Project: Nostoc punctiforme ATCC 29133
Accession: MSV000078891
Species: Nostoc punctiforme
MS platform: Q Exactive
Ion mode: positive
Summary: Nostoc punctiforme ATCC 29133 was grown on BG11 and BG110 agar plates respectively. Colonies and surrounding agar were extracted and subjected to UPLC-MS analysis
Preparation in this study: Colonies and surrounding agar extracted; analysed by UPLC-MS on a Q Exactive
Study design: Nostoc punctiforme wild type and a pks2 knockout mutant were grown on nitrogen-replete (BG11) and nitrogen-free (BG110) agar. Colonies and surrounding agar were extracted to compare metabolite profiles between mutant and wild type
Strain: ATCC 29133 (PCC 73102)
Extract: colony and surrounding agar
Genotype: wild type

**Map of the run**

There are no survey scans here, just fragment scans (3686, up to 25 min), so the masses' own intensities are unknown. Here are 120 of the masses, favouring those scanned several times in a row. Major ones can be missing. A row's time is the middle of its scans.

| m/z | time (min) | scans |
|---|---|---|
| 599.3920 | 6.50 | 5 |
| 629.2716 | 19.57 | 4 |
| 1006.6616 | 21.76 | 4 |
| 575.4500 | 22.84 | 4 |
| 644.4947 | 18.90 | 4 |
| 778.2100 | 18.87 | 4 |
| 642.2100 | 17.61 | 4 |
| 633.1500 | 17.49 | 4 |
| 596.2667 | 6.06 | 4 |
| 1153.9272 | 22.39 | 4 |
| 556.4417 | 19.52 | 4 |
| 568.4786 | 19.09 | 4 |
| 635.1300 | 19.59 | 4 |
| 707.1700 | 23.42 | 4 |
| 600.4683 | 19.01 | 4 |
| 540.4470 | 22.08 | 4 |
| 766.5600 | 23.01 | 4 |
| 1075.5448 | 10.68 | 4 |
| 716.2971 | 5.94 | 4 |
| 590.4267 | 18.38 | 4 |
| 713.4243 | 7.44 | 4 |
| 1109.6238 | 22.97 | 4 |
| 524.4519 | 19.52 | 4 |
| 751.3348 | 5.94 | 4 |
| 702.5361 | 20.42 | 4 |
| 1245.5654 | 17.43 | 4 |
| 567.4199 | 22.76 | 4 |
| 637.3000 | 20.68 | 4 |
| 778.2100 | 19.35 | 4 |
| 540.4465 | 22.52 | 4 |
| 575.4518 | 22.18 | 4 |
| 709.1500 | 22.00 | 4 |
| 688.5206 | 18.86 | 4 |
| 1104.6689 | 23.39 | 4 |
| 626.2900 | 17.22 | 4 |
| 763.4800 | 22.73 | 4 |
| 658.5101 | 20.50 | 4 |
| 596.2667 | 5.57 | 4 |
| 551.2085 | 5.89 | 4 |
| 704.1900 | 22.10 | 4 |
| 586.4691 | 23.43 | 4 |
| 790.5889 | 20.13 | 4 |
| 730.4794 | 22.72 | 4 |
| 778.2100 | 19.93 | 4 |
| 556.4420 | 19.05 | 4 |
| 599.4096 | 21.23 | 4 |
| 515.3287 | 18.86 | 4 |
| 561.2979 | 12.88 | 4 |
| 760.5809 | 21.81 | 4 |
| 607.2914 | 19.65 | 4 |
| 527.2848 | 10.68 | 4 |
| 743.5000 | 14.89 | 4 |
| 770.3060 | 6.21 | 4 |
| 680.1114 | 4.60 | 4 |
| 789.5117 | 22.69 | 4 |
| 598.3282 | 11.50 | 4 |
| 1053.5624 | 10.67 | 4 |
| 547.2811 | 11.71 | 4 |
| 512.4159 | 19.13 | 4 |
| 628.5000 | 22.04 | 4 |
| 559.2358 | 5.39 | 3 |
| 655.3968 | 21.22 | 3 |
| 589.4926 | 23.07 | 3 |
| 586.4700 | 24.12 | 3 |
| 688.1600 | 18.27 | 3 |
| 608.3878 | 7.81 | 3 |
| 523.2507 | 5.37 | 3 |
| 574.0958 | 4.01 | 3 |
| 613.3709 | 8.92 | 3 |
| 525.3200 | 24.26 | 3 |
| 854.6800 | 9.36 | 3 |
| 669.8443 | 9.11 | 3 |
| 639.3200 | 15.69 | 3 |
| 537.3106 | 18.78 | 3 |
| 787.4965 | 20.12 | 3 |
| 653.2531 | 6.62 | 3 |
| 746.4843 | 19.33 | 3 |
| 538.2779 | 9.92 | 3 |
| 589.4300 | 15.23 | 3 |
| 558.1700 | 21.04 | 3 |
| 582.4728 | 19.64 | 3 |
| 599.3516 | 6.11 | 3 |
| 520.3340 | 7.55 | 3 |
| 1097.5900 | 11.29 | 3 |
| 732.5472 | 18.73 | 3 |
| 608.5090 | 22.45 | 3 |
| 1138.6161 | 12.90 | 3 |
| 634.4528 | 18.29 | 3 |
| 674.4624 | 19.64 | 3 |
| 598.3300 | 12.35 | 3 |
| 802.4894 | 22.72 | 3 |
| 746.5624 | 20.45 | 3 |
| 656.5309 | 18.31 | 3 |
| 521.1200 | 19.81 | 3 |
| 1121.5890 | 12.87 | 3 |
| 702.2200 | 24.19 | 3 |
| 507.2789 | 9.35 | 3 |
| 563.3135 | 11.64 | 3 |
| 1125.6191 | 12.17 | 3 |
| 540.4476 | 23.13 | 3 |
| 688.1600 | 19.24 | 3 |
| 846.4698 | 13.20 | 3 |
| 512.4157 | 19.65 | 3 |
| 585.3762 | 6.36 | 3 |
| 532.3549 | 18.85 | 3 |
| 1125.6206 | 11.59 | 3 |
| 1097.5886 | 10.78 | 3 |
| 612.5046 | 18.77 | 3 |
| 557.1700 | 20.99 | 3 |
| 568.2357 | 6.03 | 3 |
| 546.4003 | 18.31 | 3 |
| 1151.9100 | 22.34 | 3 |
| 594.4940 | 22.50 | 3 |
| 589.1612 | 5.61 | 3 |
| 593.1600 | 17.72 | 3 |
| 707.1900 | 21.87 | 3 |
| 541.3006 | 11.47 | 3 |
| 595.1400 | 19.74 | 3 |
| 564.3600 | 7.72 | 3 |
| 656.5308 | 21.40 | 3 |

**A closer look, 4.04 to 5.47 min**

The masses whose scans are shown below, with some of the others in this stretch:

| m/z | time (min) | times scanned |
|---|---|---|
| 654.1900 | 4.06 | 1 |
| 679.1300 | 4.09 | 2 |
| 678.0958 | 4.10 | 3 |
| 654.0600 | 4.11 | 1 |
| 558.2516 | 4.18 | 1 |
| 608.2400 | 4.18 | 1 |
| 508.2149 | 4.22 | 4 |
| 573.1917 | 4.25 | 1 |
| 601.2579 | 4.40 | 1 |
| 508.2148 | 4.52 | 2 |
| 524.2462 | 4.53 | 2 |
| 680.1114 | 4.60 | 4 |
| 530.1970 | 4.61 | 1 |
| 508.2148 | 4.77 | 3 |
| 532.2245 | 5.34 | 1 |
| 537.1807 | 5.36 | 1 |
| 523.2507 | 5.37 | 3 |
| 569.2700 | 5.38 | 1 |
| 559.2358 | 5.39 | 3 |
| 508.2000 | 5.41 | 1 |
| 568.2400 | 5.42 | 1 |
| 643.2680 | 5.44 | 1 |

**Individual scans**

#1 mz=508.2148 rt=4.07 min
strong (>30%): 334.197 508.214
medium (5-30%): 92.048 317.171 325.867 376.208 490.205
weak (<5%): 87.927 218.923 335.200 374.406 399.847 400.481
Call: Ion formula probably C20H34N3O12+. A better scan would help confirm this.

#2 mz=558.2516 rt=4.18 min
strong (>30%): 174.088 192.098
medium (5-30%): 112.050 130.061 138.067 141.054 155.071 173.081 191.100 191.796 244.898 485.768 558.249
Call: Fragments with one fitting formula: 174.088 C6H12N3O3+, 112.050 C4H6N3O+. Formula candidates: C21H40N3O14+, score 0.30.

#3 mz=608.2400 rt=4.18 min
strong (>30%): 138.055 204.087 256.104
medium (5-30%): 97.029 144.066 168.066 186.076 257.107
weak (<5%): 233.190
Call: Fragments with one fitting formula: 144.066 C6H10NO3+, 97.029 C5H5O2+.

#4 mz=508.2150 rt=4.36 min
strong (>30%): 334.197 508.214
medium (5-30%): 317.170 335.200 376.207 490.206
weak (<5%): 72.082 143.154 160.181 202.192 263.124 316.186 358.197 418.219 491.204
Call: Ion C20H34N3O12+, likely [M+H]+ of C20H33N3O12; structure open.
Peaks:
  72.082: C4H10N+
  143.154: C8H19N2+
  160.181: C8H22N3+
  263.124: C10H19N2O6+
  334.197: C14H28N3O6+ (loss of C6H6O6)
  418.219: C18H32N3O8+ (loss of C2H2O4)
  490.206: C20H32N3O11+ (loss of H2O)
  508.214: C20H34N3O12+ precursor
Ranked candidates for C20H33N3O12 [M+H]+:
  15% O=C(O)CC(O)(CC(=O)NCCCCNCCCCNC(=O)CC(O)(CC(=O)O)C(=O)O)C(=O)O (in silico)
  85% other

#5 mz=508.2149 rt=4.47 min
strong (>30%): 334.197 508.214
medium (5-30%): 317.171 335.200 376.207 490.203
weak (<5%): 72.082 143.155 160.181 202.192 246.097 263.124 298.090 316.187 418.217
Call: Ion C20H34N3O12+, likely [M+H]+ of C20H33N3O12; structure open.
Peaks:
  72.082: C4H10N+
  143.155: C8H19N2+
  160.181: C8H22N3+
  202.192: C10H24N3O+
  298.090: C8H16N3O9+
  316.187: C14H26N3O5+ (loss of C6H8O7)
  317.171: C14H25N2O6+ (loss of C6H9NO6)
  334.197: C14H28N3O6+ (loss of C6H6O6)
  490.203: C20H32N3O11+ (loss of H2O)
  508.214: C20H34N3O12+ precursor
Ranked candidates for C20H33N3O12 [M+H]+:
  15% O=C(O)CC(O)(CC(=O)NCCCCNCCCCNC(=O)CC(O)(CC(=O)O)C(=O)O)C(=O)O (in silico)
  85% other

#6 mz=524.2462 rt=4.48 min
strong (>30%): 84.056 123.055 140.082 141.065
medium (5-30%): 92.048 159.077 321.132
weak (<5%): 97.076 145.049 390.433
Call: Fragments with one fitting formula: 159.077 C6H11N2O3+, 140.082 C6H10N3O+.

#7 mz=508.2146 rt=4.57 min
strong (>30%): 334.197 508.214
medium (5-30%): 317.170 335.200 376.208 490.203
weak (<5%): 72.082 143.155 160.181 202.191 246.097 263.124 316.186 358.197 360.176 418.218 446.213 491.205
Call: Ion C20H34N3O12+, likely [M+H]+ of C20H33N3O12; structure open.
Peaks:
  72.082: C4H10N+
  143.155: C8H19N2+
  160.181: C8H22N3+
  202.191: C10H24N3O+
  263.124: C10H19N2O6+
  334.197: C14H28N3O6+ (loss of C6H6O6)
  376.208: C16H30N3O7+ (loss of C4H4O5)
  490.203: C20H32N3O11+ (loss of H2O)
  508.214: C20H34N3O12+ precursor
Ranked candidates for C20H33N3O12 [M+H]+:
  15% O=C(O)CC(O)(CC(=O)NCCCCNCCCCNC(=O)CC(O)(CC(=O)O)C(=O)O)C(=O)O (in silico)
  85% other

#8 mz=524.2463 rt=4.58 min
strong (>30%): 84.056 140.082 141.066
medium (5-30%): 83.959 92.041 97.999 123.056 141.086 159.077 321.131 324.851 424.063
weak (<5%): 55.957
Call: Fragments with one fitting formula: 159.077 C6H11N2O3+, 141.066 C6H9N2O2+, 140.082 C6H10N3O+. Formula candidates: C21H38N3O12+, score 0.09.

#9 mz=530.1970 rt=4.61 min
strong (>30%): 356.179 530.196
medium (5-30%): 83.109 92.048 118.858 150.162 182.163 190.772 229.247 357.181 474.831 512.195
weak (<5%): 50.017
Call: Ion formula probably C20H33N3NaO12+. This ion alone may not settle the call.
Peaks:
  92.048: C4H7NNa+
  356.179: C14H27N3NaO6+ (loss of C6H6O6)
  530.196: C20H33N3NaO12+ precursor

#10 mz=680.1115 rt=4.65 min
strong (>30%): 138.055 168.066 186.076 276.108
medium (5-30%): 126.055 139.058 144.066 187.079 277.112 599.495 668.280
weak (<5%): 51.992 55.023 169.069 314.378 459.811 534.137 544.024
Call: Ion C20H32N3O19P2+, likely [M+H]+ of C20H31N3O19P2; structure open. Class: Pyrimidine nucleotides.
Peaks:
  126.055: C6H8NO2+
  138.055: C7H8NO2+
  144.066: C6H10NO3+
  168.066: C8H10NO3+
  186.076: C8H12NO4+
  534.137: C16H29N3O15P+ (loss of C4H3O4P)
Ranked candidates for C20H31N3O19P2 [M+H]+:
  46% UDP-N-acetylmuramic acid, CC(=O)NC1C(OP(=O)(O)OP(=O)(O)OCC2OC(n3ccc(=O)[nH]c3=O)C(O)C2O)OC(CO)C(O)C1OC(C)C(=O)O
  7% CC(=O)NC1C(OP(=O)(O)OP(=O)(O)OCC2OC(n3ccc(=O)[nH]c3=O)C(O)C2O)OC(CO)C(O)C1OC(=O)CCO
  47% other

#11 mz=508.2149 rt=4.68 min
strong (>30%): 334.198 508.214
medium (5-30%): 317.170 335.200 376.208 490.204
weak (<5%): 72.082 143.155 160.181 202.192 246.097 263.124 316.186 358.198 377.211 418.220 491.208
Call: Ion C20H34N3O12+, likely [M+H]+ of C20H33N3O12; structure open.
Peaks:
  72.082: C4H10N+
  143.155: C8H19N2+
  160.181: C8H22N3+
  202.192: C10H24N3O+
  334.198: C14H28N3O6+ (loss of C6H6O6)
  376.208: C16H30N3O7+ (loss of C4H4O5)
  418.220: C18H32N3O8+ (loss of C2H2O4)
  490.204: C20H32N3O11+ (loss of H2O)
  508.214: C20H34N3O12+ precursor
Ranked candidates for C20H33N3O12 [M+H]+:
  15% O=C(O)CC(O)(CC(=O)NCCCCNCCCCNC(=O)CC(O)(CC(=O)O)C(=O)O)C(=O)O (in silico)
  85% other

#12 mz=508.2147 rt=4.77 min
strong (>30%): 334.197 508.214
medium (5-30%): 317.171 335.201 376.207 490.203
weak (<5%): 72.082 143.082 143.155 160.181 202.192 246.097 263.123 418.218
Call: Ion C20H34N3O12+, likely [M+H]+ of C20H33N3O12; structure open.
Peaks:
  72.082: C4H10N+
  143.082: C6H11N2O2+
  143.155: C8H19N2+
  160.181: C8H22N3+
  202.192: C10H24N3O+
  246.097: C10H16NO6+
  334.197: C14H28N3O6+ (loss of C6H6O6)
  508.214: C20H34N3O12+ precursor
Ranked candidates for C20H33N3O12 [M+H]+:
  15% O=C(O)CC(O)(CC(=O)NCCCCNCCCCNC(=O)CC(O)(CC(=O)O)C(=O)O)C(=O)O (in silico)
  85% other

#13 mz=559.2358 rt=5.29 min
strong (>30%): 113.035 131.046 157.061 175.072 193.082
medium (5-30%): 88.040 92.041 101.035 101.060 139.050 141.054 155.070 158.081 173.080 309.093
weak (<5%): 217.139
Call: Fragments with one fitting formula: 157.061 C6H9N2O3+, 139.050 C6H7N2O2+, 113.035 C4H5N2O2+, 101.060 C5H9O2+, 101.035 C3H5N2O2+, 88.040 C3H6NO2+.

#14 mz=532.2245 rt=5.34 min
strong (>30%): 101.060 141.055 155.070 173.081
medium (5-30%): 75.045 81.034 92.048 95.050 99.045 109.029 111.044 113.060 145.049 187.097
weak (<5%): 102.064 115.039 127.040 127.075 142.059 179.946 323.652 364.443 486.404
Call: Fragments with one fitting formula: 113.060 C6H9O2+, 109.029 C6H5O2+, 101.060 C5H9O2+, 99.045 C5H7O2+, 95.050 C6H7O+, 81.034 C5H5O+, 75.045 C3H7O2+.

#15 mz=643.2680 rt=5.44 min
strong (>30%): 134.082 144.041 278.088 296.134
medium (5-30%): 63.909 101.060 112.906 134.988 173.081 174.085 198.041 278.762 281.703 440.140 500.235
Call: Fragments with one fitting formula: 134.082 C5H12NO3+, 101.060 C5H9O2+.

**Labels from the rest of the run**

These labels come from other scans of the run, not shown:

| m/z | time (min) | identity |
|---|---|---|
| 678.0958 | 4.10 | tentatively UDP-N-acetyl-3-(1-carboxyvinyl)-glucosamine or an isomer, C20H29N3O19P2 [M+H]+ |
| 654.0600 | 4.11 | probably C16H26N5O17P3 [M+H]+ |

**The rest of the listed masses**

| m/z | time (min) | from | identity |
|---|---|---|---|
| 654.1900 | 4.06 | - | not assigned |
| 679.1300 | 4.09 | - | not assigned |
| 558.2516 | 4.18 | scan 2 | not assigned |
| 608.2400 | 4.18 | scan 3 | not assigned |
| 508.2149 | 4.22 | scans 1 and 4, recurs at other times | probably C20H33N3O12 [M+H]+ (perhaps background, or a peak's tail) |
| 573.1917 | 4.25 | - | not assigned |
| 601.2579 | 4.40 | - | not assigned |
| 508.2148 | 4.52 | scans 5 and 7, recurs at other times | probably C20H33N3O12 [M+H]+ (perhaps background, or a peak's tail) |
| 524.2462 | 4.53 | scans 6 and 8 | not assigned |
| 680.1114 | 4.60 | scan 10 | probably C20H31N3O19P2 [M+H]+ |
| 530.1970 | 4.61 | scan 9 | tentatively C20H33N3NaO12+ |
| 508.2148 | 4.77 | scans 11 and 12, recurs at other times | probably C20H33N3O12 [M+H]+ (perhaps background, or a peak's tail) |
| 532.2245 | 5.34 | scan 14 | not assigned |
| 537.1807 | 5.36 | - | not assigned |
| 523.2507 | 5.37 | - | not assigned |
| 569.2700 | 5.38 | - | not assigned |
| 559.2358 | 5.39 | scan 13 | not assigned |
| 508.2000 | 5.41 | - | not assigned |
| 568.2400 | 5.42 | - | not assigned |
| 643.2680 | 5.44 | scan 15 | not assigned |